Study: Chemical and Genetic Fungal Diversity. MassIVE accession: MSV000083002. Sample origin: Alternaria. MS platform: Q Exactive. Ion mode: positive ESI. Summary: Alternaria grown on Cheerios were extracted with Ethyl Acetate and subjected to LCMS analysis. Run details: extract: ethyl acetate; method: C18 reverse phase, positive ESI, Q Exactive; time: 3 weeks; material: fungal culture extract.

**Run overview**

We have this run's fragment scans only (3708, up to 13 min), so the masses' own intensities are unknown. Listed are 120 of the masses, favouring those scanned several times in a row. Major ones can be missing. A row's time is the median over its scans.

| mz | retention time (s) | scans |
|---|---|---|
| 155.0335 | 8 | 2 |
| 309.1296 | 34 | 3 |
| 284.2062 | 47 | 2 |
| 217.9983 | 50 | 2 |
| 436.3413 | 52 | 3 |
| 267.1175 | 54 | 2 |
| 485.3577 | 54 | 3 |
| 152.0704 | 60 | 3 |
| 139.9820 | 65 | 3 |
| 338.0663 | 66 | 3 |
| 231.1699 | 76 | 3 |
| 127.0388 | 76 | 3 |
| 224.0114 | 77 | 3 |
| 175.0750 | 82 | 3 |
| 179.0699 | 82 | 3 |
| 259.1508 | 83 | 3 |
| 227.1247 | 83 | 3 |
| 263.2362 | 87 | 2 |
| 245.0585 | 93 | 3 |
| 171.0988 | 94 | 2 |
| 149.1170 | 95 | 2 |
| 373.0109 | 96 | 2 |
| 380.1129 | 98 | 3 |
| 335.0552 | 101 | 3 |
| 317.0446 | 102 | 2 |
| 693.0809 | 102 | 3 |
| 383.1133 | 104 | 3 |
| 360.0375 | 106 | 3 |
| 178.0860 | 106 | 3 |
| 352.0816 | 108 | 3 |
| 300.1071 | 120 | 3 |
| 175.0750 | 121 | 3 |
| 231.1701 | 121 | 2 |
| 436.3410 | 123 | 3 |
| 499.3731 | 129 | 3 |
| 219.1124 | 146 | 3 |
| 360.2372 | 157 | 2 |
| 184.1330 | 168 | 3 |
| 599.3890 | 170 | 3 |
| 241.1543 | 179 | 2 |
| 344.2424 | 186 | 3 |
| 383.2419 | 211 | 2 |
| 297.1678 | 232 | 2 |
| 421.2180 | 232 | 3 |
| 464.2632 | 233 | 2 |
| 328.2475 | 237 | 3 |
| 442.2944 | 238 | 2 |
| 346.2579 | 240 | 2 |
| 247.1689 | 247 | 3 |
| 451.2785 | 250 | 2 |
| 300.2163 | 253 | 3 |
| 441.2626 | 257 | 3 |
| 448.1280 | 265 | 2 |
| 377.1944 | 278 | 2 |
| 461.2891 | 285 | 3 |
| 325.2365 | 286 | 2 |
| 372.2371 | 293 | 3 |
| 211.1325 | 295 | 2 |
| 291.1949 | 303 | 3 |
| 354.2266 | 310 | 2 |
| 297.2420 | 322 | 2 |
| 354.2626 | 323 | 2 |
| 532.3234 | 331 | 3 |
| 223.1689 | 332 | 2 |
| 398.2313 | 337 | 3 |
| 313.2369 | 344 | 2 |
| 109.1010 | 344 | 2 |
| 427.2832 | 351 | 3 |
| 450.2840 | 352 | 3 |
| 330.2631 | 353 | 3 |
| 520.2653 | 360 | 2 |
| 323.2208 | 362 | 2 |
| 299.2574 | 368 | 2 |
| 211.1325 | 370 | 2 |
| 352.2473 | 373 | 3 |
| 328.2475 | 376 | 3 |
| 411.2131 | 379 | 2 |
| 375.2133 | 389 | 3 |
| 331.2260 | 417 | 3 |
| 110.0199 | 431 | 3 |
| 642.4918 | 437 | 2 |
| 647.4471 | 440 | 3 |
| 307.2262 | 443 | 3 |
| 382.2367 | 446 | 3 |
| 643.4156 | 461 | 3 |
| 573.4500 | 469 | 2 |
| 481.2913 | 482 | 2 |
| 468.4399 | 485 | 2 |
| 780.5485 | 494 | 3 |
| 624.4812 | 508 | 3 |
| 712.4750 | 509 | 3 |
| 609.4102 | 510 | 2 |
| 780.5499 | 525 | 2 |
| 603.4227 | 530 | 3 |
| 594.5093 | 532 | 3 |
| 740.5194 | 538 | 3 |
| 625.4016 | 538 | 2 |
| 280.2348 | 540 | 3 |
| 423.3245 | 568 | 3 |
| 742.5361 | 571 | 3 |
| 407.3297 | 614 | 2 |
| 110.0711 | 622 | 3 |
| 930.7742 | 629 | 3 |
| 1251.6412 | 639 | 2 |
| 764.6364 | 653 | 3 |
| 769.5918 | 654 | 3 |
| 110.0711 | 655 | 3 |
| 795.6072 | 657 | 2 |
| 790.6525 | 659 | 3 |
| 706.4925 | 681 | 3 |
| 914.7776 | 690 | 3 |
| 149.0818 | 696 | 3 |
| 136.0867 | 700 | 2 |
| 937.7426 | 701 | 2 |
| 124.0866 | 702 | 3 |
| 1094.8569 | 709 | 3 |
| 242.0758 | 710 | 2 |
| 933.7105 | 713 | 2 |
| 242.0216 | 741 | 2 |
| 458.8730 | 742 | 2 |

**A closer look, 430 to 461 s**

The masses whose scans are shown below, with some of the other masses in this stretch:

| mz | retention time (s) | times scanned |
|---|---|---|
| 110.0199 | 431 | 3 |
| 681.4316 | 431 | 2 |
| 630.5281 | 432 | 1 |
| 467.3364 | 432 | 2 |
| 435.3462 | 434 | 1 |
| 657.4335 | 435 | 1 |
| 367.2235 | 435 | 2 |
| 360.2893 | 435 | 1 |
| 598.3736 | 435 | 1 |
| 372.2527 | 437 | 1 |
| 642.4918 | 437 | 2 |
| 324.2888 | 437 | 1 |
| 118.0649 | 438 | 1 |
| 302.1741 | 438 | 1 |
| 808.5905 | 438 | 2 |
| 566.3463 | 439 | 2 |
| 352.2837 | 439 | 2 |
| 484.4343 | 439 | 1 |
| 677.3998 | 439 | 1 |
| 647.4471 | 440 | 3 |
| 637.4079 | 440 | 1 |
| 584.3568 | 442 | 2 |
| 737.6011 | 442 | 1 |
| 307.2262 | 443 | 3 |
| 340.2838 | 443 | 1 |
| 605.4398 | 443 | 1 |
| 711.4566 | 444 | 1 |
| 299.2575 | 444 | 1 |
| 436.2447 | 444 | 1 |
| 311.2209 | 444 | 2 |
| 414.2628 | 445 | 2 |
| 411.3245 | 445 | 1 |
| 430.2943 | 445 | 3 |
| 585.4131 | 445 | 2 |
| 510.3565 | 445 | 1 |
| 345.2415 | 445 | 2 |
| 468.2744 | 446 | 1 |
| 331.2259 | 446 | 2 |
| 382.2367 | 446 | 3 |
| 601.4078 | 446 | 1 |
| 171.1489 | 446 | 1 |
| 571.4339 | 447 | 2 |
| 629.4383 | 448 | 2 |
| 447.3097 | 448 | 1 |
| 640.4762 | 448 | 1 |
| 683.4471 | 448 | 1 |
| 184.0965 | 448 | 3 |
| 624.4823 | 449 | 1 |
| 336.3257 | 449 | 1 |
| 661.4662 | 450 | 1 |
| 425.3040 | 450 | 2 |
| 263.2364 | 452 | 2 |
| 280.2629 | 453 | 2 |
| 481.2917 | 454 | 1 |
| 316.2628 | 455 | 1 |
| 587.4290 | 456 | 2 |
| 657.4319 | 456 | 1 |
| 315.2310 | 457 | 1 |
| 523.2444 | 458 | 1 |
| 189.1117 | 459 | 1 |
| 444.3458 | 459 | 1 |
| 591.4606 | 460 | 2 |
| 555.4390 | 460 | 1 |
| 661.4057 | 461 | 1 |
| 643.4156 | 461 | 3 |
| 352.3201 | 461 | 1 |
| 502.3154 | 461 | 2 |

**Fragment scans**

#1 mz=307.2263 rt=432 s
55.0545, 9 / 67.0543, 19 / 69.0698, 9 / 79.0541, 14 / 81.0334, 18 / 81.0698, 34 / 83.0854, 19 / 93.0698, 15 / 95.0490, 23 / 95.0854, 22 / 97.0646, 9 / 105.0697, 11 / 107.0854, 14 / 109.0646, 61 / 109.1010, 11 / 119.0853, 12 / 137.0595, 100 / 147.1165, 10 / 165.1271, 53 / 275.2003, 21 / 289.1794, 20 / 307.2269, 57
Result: Ion formula C19H31O3+; adduct and structure open.
Fragment ions: 307.2269: C19H31O3+ (precursor); 275.2003: C18H27O2+ (CH4O lost); 165.1271: C11H17O+; 147.1165: C11H15+; 137.0595: C8H9O2+; 119.0853: C9H11+; 109.1010: C8H13+; 109.0646: C7H9O+; 107.0854: C8H11+; 105.0697: C8H9+; 97.0646: C6H9O+; 95.0854: C7H11+; 95.0490: C6H7O+; 93.0698: C7H9+; 83.0854: C6H11+; 81.0698: C6H9+; 81.0334: C5H5O+; 79.0541: C6H7+; 69.0698: C5H9+; 67.0543: C5H7+; 55.0545: C4H7+

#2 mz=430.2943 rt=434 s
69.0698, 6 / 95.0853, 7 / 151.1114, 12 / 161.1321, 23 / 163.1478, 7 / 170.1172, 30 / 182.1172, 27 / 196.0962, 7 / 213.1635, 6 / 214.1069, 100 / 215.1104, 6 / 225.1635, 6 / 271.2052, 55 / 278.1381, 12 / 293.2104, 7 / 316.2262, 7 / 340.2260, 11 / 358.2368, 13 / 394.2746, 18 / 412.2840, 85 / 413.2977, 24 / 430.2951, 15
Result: Level 3: C26H39NO4 | [M+H]+ | CCC(C)c1c(O)c(C(=O)C2C3C(C)CC(C)CC3C=CC2C2(C)OC2C)c(O)n1C or isomer.
Fragment ions: 430.2951: C26H40NO4+ (precursor); 412.2840: C26H38NO3+ (H2O lost); 394.2746: C26H36NO2+ (2 H2O lost); 358.2368: C22H32NO3+ (C4H8O lost); 340.2260: C22H30NO2+ (C4H10O2 lost); 316.2262: C20H30NO2+; 225.1635: C17H21+; 214.1069: C10H16NO4+; 213.1635: C16H21+; 196.0962: C10H14NO3+; 182.1172: C10H16NO2+; 170.1172: C9H16NO2+; 163.1478: C12H19+; 161.1321: C12H17+; 95.0853: C7H11+; 69.0698: C5H9+

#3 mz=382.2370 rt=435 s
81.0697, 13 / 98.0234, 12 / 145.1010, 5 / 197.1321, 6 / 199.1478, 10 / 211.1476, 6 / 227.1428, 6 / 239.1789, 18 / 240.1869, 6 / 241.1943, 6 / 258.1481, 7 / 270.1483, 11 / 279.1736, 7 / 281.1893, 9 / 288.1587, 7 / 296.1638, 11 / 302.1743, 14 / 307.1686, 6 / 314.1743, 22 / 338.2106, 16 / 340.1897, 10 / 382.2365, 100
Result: Ion formula C24H32NO3+; adduct and structure open.
Fragment ions: 382.2365: C24H32NO3+ (precursor); 340.1897: C21H26NO3+ (C3H6 lost); 338.2106: C22H28NO2+ (C2H4O lost); 314.1743: C19H24NO3+ (C5H8 lost); 307.1686: C21H23O2+ (C3H9NO lost); 302.1743: C18H24NO3+ (C6H8 lost); 296.1638: C19H22NO2+ (C5H10O lost); 288.1587: C17H22NO3+ (C7H10 lost); 281.1893: C20H25O+; 279.1736: C20H23O+; 270.1483: C17H20NO2+; 258.1481: C16H20NO2+; 241.1943: C18H25+; 240.1869: C18H24+•; 239.1789: C18H23+; 227.1428: C16H19O+; 211.1476: C16H19+; 199.1478: C15H19+; 197.1321: C15H17+; 145.1010: C11H13+; 98.0234: C4H4NO2+; 81.0697: C6H9+

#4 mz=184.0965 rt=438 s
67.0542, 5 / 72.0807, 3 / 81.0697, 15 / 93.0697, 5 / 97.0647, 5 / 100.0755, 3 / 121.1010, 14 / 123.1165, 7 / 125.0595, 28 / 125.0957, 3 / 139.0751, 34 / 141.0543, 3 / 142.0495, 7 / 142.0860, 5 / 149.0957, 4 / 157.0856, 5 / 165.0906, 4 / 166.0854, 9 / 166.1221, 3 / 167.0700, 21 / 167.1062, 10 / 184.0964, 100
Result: Likely formula C9H13NO3 ([M+H]+, ion C9H14NO3+).
Fragment ions: 184.0964: C9H14NO3+ (precursor); 167.0700: C9H11O3+ (NH3 lost); 166.0854: C9H12NO2+ (H2O lost); 157.0856: C8H13O3+ (HCN lost); 142.0860: C7H12NO2+ (C2H2O lost); 142.0495: C6H8NO3+ (C3H6 lost); 141.0543: C7H9O3+ (C2H5N lost); 139.0751: C8H11O2+ (CH3NO lost); 125.0957: C8H13O+ (CHNO2 lost); 125.0595: C7H9O2+ (C2H5NO lost); 100.0755: C5H10NO+ (C4H4O2 lost); 97.0647: C6H9O+ (C3H5NO2 lost); 93.0697: C7H9+ (C2H5NO3 lost); 81.0697: C6H9+; 72.0807: C4H10N+; 67.0542: C5H7+
Chance of each structure for C9H13NO3 [M+H]+: 3-Aipta, CC(=O)C1=C(O)C(C(C)C)NC1=O 0.20; none of these 0.80

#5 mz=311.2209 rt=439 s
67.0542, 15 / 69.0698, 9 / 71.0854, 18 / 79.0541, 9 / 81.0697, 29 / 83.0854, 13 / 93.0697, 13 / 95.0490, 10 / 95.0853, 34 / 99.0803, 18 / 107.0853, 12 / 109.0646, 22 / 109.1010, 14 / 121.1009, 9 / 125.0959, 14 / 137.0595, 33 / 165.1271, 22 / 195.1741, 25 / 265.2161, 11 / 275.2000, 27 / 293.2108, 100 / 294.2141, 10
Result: Ion formula C18H31O4+; adduct and structure open.
Fragment ions: 293.2108: C18H29O3+ (H2O lost); 275.2000: C18H27O2+ (2 H2O lost); 265.2161: C17H29O2+ (CH2O2 lost); 195.1741: C13H23O+; 165.1271: C11H17O+; 137.0595: C8H9O2+; 125.0959: C8H13O+; 109.1010: C8H13+; 109.0646: C7H9O+; 107.0853: C8H11+; 99.0803: C6H11O+; 95.0853: C7H11+; 95.0490: C6H7O+; 93.0697: C7H9+; 83.0854: C6H11+; 81.0697: C6H9+; 79.0541: C6H7+; 71.0854: C5H11+; 69.0698: C5H9+; 67.0542: C5H7+

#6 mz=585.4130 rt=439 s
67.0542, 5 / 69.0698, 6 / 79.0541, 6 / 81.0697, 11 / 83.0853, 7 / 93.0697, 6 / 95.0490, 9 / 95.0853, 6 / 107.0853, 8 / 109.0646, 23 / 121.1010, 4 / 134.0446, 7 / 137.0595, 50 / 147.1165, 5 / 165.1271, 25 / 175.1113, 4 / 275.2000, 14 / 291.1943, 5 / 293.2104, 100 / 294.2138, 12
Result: Ion formula C36H57O6+; adduct and structure open.
Fragment ions: 293.2104: C18H29O3+; 291.1943: C18H27O3+; 275.2000: C18H27O2+; 175.1113: C12H15O+; 165.1271: C11H17O+; 147.1165: C11H15+; 137.0595: C8H9O2+; 109.0646: C7H9O+; 107.0853: C8H11+; 95.0853: C7H11+; 95.0490: C6H7O+; 93.0697: C7H9+; 83.0853: C6H11+; 81.0697: C6H9+; 79.0541: C6H7+; 69.0698: C5H9+; 67.0542: C5H7+

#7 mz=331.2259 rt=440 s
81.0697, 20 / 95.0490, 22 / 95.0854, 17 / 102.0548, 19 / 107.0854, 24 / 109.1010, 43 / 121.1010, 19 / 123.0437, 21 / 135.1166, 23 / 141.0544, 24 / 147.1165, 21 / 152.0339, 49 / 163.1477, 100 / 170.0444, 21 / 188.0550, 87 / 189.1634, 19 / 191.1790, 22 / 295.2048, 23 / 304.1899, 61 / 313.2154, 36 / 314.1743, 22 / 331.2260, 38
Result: Ion formula C21H31O3+; adduct and structure open.
Fragment ions: 331.2260: C21H31O3+ (precursor); 313.2154: C21H29O2+ (H2O lost); 295.2048: C21H27O+ (2 H2O lost); 191.1790: C14H23+; 189.1634: C14H21+; 163.1477: C12H19+; 147.1165: C11H15+; 141.0544: C7H9O3+; 135.1166: C10H15+; 123.0437: C7H7O2+; 109.1010: C8H13+; 107.0854: C8H11+; 95.0854: C7H11+; 95.0490: C6H7O+; 81.0697: C6H9+

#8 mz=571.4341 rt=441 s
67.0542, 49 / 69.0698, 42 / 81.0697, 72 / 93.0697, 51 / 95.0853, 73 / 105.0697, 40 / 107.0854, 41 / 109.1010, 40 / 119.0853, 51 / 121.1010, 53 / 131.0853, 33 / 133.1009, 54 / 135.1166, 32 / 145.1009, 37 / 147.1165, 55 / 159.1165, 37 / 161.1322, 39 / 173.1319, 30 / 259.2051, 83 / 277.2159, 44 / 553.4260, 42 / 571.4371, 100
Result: Level 3: related to the [M+H-H2O]+ ion of alisol A 24-acetate, CC(=O)OC(C(O)CC(C)C1=C2CC(O)C3C4(C)CCC(=O)C(C)(C)C4CCC3(C)C2(C)CC1)C(C)(C)O, with +C4H8 (+56.0626 Da). 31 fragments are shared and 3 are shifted. Ion formula C36H59O5+. The scaffold is a hypothesis.
Fragment ions: 571.4371: C36H59O5+ (precursor); 173.1319: C13H17+; 161.1322: C12H17+; 159.1165: C12H15+; 147.1165: C11H15+; 145.1009: C11H13+; 135.1166: C10H15+; 131.0853: C10H11+; 119.0853: C9H11+; 109.1010: C8H13+; 107.0854: C8H11+; 105.0697: C8H9+; 95.0853: C7H11+; 93.0697: C7H9+; 81.0697: C6H9+; 69.0698: C5H9+; 67.0542: C5H7+

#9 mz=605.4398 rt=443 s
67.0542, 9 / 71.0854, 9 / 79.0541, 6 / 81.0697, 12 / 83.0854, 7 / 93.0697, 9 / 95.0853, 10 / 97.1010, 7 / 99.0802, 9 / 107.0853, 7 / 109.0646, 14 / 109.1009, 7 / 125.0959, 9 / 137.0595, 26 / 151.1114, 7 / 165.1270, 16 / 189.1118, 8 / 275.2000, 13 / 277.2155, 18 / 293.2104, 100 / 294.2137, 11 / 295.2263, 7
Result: Formula C36H60O7 ([M+H]+), rings plus double bonds: 7. No structure assigned.
Fragment ions: 295.2263: C18H31O3+; 293.2104: C18H29O3+; 277.2155: C18H29O2+; 275.2000: C18H27O2+; 189.1118: C9H17O4+; 165.1270: C11H17O+; 151.1114: C10H15O+; 137.0595: C8H9O2+; 125.0959: C8H13O+; 109.1009: C8H13+; 109.0646: C7H9O+; 107.0853: C8H11+; 99.0802: C6H11O+; 97.1010: C7H13+; 95.0853: C7H11+; 93.0697: C7H9+; 83.0854: C6H11+; 81.0697: C6H9+; 79.0541: C6H7+; 71.0854: C5H11+; 67.0542: C5H7+

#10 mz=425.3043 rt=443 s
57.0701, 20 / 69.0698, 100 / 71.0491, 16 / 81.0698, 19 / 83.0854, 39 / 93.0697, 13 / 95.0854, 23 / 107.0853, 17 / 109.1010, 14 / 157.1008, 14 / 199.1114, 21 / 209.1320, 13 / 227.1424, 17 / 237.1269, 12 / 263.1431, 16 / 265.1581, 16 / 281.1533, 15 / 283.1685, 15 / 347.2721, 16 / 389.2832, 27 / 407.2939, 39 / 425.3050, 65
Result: Ion formula C28H41O3+; adduct and structure open. Likely class: Steroids and steroid derivatives.
Fragment ions: 425.3050: C28H41O3+ (precursor); 407.2939: C28H39O2+ (H2O lost); 389.2832: C28H37O+ (2 H2O lost); 347.2721: C26H35+ (C2H6O3 lost); 283.1685: C19H23O2+; 281.1533: C19H21O2+; 265.1581: C19H21O+; 237.1269: C17H17O+; 227.1424: C16H19O+; 209.1320: C16H17+; 199.1114: C14H15O+; 157.1008: C12H13+; 109.1010: C8H13+; 107.0853: C8H11+; 95.0854: C7H11+; 93.0697: C7H9+; 83.0854: C6H11+; 81.0698: C6H9+; 71.0491: C4H7O+; 69.0698: C5H9+; 57.0701: C4H9+

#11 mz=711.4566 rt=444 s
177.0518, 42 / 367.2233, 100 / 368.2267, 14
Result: Best ion formula, uncertain: C44H64NaO6+. Likely class: Prenol lipids.
Fragment ions: 367.2233: C22H32NaO3+; 177.0518: C8H10NaO3+

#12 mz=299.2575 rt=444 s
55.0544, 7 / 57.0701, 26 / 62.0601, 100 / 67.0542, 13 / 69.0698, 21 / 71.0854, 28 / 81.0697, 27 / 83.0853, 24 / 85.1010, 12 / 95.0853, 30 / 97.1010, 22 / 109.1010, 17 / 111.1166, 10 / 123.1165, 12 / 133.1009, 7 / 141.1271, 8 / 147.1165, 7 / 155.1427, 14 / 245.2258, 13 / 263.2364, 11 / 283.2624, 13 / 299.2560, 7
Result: Ion formula C18H35O3+; adduct and structure open. Likely class: Fatty Acyls.
Fragment ions: 299.2560: C18H35O3+ (precursor); 263.2364: C18H31O+ (2 H2O lost); 245.2258: C18H29+ (3 H2O lost); 155.1427: C10H19O+; 147.1165: C11H15+; 141.1271: C9H17O+; 123.1165: C9H15+; 111.1166: C8H15+; 109.1010: C8H13+; 97.1010: C7H13+; 95.0853: C7H11+; 85.1010: C6H13+; 83.0853: C6H11+; 81.0697: C6H9+; 71.0854: C5H11+; 69.0698: C5H9+; 67.0542: C5H7+; 57.0701: C4H9+; 55.0544: C4H7+
Chance of each structure for C18H34O3 [M+H]+: 10-Oxooctadecanoic acid, CCCCCCCCC(=O)CCCCCCCCC(=O)O 0.12; FA 18:1+1O, CCCCCCCCC1OC1CCCCCCCC(=O)O 0.07; none of these 0.81

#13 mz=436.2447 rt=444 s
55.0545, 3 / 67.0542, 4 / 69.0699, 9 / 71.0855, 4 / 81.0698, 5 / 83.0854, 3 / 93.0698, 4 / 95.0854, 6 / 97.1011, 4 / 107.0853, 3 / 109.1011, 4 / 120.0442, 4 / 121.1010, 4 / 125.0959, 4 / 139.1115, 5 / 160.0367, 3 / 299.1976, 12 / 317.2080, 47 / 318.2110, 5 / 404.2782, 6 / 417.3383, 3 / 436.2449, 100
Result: Low-mass fragments fit 139.1115 C9H15O+, 125.0959 C8H13O+, 109.1011 C8H13+, 107.0853 C8H11+, 97.1011 C7H13+, 95.0854 C7H11+, 93.0698 C7H9+, 83.0854 C6H11+, 81.0698 C6H9+, 71.0855 C5H11+, 69.0699 C5H9+, 67.0542 C5H7+, 55.0545 C4H7+. Formula: undetermined. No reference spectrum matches.

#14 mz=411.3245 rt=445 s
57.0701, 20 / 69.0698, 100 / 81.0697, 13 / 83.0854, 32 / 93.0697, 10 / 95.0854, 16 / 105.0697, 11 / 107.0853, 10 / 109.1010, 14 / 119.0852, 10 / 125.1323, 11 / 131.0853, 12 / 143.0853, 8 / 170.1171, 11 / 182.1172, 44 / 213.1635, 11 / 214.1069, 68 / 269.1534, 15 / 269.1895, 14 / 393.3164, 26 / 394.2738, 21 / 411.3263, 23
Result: Ion formula C28H43O2+; adduct and structure open. A better scan would help confirm this.
Fragment ions: 411.3263: C28H43O2+ (precursor); 269.1895: C19H25O+; 269.1534: C18H21O2+; 213.1635: C16H21+; 143.0853: C11H11+; 131.0853: C10H11+; 125.1323: C9H17+; 119.0852: C9H11+; 109.1010: C8H13+; 107.0853: C8H11+; 105.0697: C8H9+; 95.0854: C7H11+; 93.0697: C7H9+; 83.0854: C6H11+; 81.0697: C6H9+; 69.0698: C5H9+; 57.0701: C4H9+

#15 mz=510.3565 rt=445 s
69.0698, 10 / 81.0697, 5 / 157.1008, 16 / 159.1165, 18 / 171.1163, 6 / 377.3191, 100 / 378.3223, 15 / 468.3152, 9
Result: Best ion formula, uncertain: C32H48NO4+.
Fragment ions: 377.3191: C28H41+; 171.1163: C13H15+; 159.1165: C12H15+; 157.1008: C12H13+; 81.0697: C6H9+; 69.0698: C5H9+

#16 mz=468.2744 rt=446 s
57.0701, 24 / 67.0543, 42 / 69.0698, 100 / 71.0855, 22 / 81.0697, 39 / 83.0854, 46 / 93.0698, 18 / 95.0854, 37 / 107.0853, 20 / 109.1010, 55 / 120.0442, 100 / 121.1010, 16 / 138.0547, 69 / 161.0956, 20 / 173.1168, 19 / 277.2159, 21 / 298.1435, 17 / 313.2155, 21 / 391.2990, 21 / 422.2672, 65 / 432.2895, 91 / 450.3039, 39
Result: Likely formula C28H37NO5 ([M+H]+, ion C28H38NO5+).
Fragment ions: 422.2672: C27H36NO3+ (CH2O2 lost); 313.2155: C21H29O2+; 298.1435: C18H20NO3+; 277.2159: C18H29O2+; 173.1168: C9H17O3+; 161.0956: C11H13O+; 138.0547: C7H8NO2+; 120.0442: C7H6NO+; 109.1010: C8H13+; 107.0853: C8H11+; 95.0854: C7H11+; 93.0698: C7H9+; 83.0854: C6H11+; 81.0697: C6H9+; 71.0855: C5H11+; 69.0698: C5H9+; 67.0543: C5H7+; 57.0701: C4H9+

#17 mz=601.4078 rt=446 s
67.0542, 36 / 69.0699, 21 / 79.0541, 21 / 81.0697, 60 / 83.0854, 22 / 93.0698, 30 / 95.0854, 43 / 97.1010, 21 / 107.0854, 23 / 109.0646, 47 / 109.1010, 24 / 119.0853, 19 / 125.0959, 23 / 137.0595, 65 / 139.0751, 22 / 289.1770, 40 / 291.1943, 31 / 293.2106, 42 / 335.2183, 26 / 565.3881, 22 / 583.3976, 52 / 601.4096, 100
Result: Ion formula C36H57O7+; adduct and structure open.
Fragment ions: 601.4096: C36H57O7+ (precursor); 583.3976: C36H55O6+ (H2O lost); 565.3881: C36H53O5+ (2 H2O lost); 293.2106: C18H29O3+; 291.1943: C18H27O3+; 139.0751: C8H11O2+; 137.0595: C8H9O2+; 125.0959: C8H13O+; 119.0853: C9H11+; 109.1010: C8H13+; 109.0646: C7H9O+; 107.0854: C8H11+; 97.1010: C7H13+; 95.0854: C7H11+; 93.0698: C7H9+; 83.0854: C6H11+; 81.0697: C6H9+; 79.0541: C6H7+; 69.0699: C5H9+; 67.0542: C5H7+

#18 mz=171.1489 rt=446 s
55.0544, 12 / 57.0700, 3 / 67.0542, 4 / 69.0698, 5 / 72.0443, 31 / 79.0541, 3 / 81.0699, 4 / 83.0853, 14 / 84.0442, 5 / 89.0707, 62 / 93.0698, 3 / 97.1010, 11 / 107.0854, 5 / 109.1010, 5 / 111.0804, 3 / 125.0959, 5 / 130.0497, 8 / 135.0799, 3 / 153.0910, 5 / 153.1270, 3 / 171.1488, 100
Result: Likely formula C9H18N2O ([M+H]+, ion C9H19N2O+). A better scan would help confirm this.
Fragment ions: 171.1488: C9H19N2O+ (precursor); 125.0959: C8H13O+ (CH6N2 lost); 111.0804: C7H11O+ (C2H8N2 lost); 109.1010: C8H13+ (CH6N2O lost); 107.0854: C8H11+; 97.1010: C7H13+ (C2H6N2O lost); 93.0698: C7H9+; 89.0707: C3H9N2O+ (C6H10 lost); 84.0442: C4H6NO+ (C5H13N lost); 83.0853: C6H11+ (C3H8N2O lost); 81.0699: C6H9+ (C3H10N2O lost); 79.0541: C6H7+; 72.0443: C3H6NO+ (C6H13N lost); 69.0698: C5H9+; 67.0542: C5H7+; 57.0700: C4H9+; 55.0544: C4H7+
Chance of each structure for C9H18N2O [M+H]+: 3-Cyclohexyl-1,1-dimethylurea, CN(C)C(=O)NC1CCCCC1 0.13; none of these 0.87

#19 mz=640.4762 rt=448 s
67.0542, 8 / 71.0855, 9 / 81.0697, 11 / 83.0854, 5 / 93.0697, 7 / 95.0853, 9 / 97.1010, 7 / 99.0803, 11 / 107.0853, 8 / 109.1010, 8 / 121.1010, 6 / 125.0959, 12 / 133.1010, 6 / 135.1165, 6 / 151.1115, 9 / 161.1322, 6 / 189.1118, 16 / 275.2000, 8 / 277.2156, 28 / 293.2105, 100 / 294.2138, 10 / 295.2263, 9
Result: Best ion formula, uncertain: C36H66NO8+. Another ion of the same compound would help confirm this.
Fragment ions: 295.2263: C18H31O3+; 293.2105: C18H29O3+; 277.2156: C18H29O2+; 275.2000: C18H27O2+; 189.1118: C9H17O4+; 161.1322: C12H17+; 151.1115: C10H15O+; 135.1165: C10H15+; 125.0959: C8H13O+; 109.1010: C8H13+; 107.0853: C8H11+; 99.0803: C6H11O+; 97.1010: C7H13+; 95.0853: C7H11+; 93.0697: C7H9+; 83.0854: C6H11+; 81.0697: C6H9+; 71.0855: C5H11+; 67.0542: C5H7+

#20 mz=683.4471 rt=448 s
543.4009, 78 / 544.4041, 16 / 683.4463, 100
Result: Formula: undetermined. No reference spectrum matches.

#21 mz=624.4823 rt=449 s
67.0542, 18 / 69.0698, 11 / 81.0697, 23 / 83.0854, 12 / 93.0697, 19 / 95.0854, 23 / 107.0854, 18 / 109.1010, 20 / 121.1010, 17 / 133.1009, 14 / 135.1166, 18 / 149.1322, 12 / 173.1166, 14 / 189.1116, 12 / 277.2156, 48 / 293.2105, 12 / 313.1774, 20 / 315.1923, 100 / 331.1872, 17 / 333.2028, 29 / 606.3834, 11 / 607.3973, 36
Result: Best ion formula, uncertain: C36H66NO7+. Another ion of the same compound would help confirm this.
Fragment ions: 293.2105: C18H29O3+; 277.2156: C18H29O2+; 189.1116: C9H17O4+; 173.1166: C9H17O3+; 149.1322: C11H17+; 135.1166: C10H15+; 109.1010: C8H13+; 107.0854: C8H11+; 95.0854: C7H11+; 93.0697: C7H9+; 83.0854: C6H11+; 81.0697: C6H9+; 69.0698: C5H9+; 67.0542: C5H7+

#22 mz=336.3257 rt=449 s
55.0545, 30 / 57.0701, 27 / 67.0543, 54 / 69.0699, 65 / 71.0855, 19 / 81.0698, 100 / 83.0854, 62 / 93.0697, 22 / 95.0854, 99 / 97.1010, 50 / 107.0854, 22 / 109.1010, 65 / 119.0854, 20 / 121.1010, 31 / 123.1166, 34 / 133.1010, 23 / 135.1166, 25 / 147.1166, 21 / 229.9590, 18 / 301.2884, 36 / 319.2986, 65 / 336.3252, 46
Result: A weak lead: FA 22:2 amide, C22H41NO, [M+H]+.
Fragment ions: 336.3252: C22H42NO+ (precursor); 319.2986: C22H39O+ (NH3 lost); 301.2884: C22H37+ (H2O + NH3 lost); 147.1166: C11H15+; 135.1166: C10H15+; 123.1166: C9H15+; 119.0854: C9H11+; 109.1010: C8H13+; 107.0854: C8H11+; 97.1010: C7H13+; 95.0854: C7H11+; 93.0697: C7H9+; 83.0854: C6H11+; 81.0698: C6H9+; 71.0855: C5H11+; 69.0699: C5H9+; 67.0543: C5H7+; 57.0701: C4H9+; 55.0545: C4H7+

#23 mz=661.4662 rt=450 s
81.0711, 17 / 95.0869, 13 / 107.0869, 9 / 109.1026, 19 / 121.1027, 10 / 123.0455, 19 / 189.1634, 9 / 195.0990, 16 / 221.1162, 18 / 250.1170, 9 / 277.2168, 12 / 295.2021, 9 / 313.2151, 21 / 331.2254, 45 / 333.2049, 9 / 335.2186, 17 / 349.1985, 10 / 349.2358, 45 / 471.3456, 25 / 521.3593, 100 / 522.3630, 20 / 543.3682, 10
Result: Best ion formula, uncertain: C39H65O8+. Another ion of the same compound would help confirm this.

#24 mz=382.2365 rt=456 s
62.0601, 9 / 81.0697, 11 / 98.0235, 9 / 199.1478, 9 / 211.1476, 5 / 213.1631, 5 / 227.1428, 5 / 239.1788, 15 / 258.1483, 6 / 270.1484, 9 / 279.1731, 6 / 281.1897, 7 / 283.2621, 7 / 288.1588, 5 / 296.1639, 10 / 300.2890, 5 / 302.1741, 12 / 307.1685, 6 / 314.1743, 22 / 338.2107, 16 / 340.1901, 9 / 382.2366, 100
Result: Ion formula C24H32NO3+; adduct and structure open.
Fragment ions: 382.2366: C24H32NO3+ (precursor); 340.1901: C21H26NO3+ (C3H6 lost); 338.2107: C22H28NO2+ (C2H4O lost); 314.1743: C19H24NO3+ (C5H8 lost); 307.1685: C21H23O2+ (C3H9NO lost); 302.1741: C18H24NO3+ (C6H8 lost); 296.1639: C19H22NO2+ (C5H10O lost); 288.1588: C17H22NO3+ (C7H10 lost); 281.1897: C20H25O+; 279.1731: C20H23O+; 270.1484: C17H20NO2+; 258.1483: C16H20NO2+; 239.1788: C18H23+; 227.1428: C16H19O+; 213.1631: C16H21+; 211.1476: C16H19+; 199.1478: C15H19+; 98.0235: C4H4NO2+; 81.0697: C6H9+; 62.0601: C2H8NO+

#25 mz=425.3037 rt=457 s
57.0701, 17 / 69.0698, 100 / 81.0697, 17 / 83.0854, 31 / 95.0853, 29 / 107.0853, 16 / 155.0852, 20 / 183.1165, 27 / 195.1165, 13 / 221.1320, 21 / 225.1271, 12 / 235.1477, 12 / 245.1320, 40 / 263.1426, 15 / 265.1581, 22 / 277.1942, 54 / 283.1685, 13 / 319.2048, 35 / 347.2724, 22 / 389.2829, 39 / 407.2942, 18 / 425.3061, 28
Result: Ion formula C28H41O3+; adduct and structure open.
Fragment ions: 425.3061: C28H41O3+ (precursor); 407.2942: C28H39O2+ (H2O lost); 389.2829: C28H37O+ (2 H2O lost); 347.2724: C26H35+ (C2H6O3 lost); 283.1685: C19H23O2+; 277.1942: C21H25+; 265.1581: C19H21O+; 235.1477: C18H19+; 225.1271: C16H17O+; 221.1320: C17H17+; 195.1165: C15H15+; 183.1165: C14H15+; 155.0852: C12H11+; 107.0853: C8H11+; 95.0853: C7H11+; 83.0854: C6H11+; 81.0697: C6H9+; 69.0698: C5H9+; 57.0701: C4H9+

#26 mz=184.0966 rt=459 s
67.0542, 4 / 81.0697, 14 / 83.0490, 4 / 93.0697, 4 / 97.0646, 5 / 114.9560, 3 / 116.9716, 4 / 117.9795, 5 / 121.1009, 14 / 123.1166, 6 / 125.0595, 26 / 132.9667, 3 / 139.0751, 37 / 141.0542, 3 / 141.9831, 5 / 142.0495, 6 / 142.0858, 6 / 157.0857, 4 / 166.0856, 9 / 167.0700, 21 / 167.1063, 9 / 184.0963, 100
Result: Ion formula C9H14NO3+; adduct and structure open.
Fragment ions: 184.0963: C9H14NO3+ (precursor); 167.0700: C9H11O3+ (NH3 lost); 166.0856: C9H12NO2+ (H2O lost); 157.0857: C8H13O3+ (HCN lost); 142.0858: C7H12NO2+ (C2H2O lost); 142.0495: C6H8NO3+ (C3H6 lost); 141.0542: C7H9O3+ (C2H5N lost); 139.0751: C8H11O2+ (CH3NO lost); 125.0595: C7H9O2+ (C2H5NO lost); 97.0646: C6H9O+ (C3H5NO2 lost); 93.0697: C7H9+ (C2H5NO3 lost); 83.0490: C5H7O+; 81.0697: C6H9+; 67.0542: C5H7+
Chance of each structure for C9H13NO3 [M+H]+: 3-Aipta, CC(=O)C1=C(O)C(C(C)C)NC1=O 0.18; none of these 0.82

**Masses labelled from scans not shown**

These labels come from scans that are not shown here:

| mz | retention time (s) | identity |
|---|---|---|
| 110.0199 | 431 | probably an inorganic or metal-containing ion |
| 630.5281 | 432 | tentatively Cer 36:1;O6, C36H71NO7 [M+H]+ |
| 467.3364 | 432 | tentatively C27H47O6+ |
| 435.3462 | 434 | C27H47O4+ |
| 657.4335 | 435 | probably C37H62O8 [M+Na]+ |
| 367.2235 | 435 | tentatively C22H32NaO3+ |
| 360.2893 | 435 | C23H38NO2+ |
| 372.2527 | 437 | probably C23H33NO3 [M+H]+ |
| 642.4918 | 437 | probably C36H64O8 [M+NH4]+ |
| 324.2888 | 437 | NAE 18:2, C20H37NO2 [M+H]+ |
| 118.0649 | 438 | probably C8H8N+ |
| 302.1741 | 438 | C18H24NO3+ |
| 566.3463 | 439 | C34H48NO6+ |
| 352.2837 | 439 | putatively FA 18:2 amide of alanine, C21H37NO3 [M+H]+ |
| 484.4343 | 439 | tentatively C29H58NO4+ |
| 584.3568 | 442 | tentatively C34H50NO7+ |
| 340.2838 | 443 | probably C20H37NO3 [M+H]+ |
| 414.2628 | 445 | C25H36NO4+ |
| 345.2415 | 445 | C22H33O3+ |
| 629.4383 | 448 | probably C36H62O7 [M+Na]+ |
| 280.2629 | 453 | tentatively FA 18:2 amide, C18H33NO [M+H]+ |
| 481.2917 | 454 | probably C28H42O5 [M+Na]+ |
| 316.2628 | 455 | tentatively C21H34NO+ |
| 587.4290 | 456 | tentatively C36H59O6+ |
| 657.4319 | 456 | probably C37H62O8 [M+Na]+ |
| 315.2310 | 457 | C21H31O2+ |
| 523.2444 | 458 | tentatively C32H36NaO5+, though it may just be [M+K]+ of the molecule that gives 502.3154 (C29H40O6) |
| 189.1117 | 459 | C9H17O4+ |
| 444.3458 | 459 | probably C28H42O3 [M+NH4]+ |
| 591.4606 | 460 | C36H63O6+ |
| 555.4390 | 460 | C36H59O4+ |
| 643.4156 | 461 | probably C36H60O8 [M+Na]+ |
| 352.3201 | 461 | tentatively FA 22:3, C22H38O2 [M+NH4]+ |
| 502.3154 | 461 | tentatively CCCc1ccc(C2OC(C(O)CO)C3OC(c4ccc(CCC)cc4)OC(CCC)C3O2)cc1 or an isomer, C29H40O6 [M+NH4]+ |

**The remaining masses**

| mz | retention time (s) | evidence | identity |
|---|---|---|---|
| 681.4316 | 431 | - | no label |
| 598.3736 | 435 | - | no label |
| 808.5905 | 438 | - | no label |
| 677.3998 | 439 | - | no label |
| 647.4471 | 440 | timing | probably [M+Na]+ of the molecule that gives 642.4918 (C36H64O8) |
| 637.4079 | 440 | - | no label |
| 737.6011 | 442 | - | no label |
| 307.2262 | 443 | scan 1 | C19H31O3+ |
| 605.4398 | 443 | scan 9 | probably C36H60O7 [M+H]+ |
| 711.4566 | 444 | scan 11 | tentatively C44H64NaO6+ |
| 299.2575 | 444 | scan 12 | C18H35O3+ |
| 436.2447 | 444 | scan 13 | no label |
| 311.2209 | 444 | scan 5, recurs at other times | C18H31O4+ (perhaps background, or a peak's tail) |
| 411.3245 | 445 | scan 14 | probably C28H43O2+ |
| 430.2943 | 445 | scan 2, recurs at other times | tentatively CCC(C)c1c(O)c(C(=O)C2C3C(C)CC(C)CC3C=CC2C2(C)OC2C)c(O)n1C or an isomer, C26H39NO4 [M+H]+ (perhaps background, or a peak's tail) |
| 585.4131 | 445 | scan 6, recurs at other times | C36H57O6+ (perhaps background, or a peak's tail) |
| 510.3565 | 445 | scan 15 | tentatively C32H48NO4+ |
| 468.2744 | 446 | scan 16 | probably C28H37NO5 [M+H]+ |
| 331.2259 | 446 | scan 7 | C21H31O3+ |
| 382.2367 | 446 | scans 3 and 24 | C24H32NO3+ |
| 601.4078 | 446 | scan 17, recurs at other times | C36H57O7+ (perhaps background, or a peak's tail) |
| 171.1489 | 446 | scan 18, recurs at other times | probably C9H18N2O [M+H]+ (perhaps background, or a peak's tail) |
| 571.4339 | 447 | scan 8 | C36H59O5+ |
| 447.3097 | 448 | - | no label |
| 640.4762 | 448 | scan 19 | tentatively C36H66NO8+ |
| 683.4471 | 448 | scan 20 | no label |
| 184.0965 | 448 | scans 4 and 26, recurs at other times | probably C9H13NO3 [M+H]+ (perhaps background, or a peak's tail) |
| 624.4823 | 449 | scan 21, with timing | probably [M+NH4]+ of the molecule that gives 629.4383 (C36H62O7) |
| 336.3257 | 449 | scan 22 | tentatively FA 22:2 amide, C22H41NO [M+H]+, usually a lab contaminant |
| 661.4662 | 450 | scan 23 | tentatively C39H65O8+ |
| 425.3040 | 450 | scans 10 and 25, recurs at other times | C28H41O3+ (perhaps background, or a peak's tail) |
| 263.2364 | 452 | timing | probably [M+H-NH3]+ of the molecule that gives 280.2629 (tentatively FA 18:2 amide) |
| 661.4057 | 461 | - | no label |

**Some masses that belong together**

- At 437 s, 2 masses probably come from one molecule, C36H64O8: 642.4918 [M+NH4]+ and 647.4471 [M+Na]+.
- At 448 s, 2 masses probably come from one molecule, C36H62O7: 629.4383 [M+Na]+ and 624.4823 [M+NH4]+.
- At 453 s, 2 masses probably come from one molecule, tentatively FA 18:2 amide (C18H33NO): 280.2629 [M+H]+ and 263.2364 [M+H-NH3]+.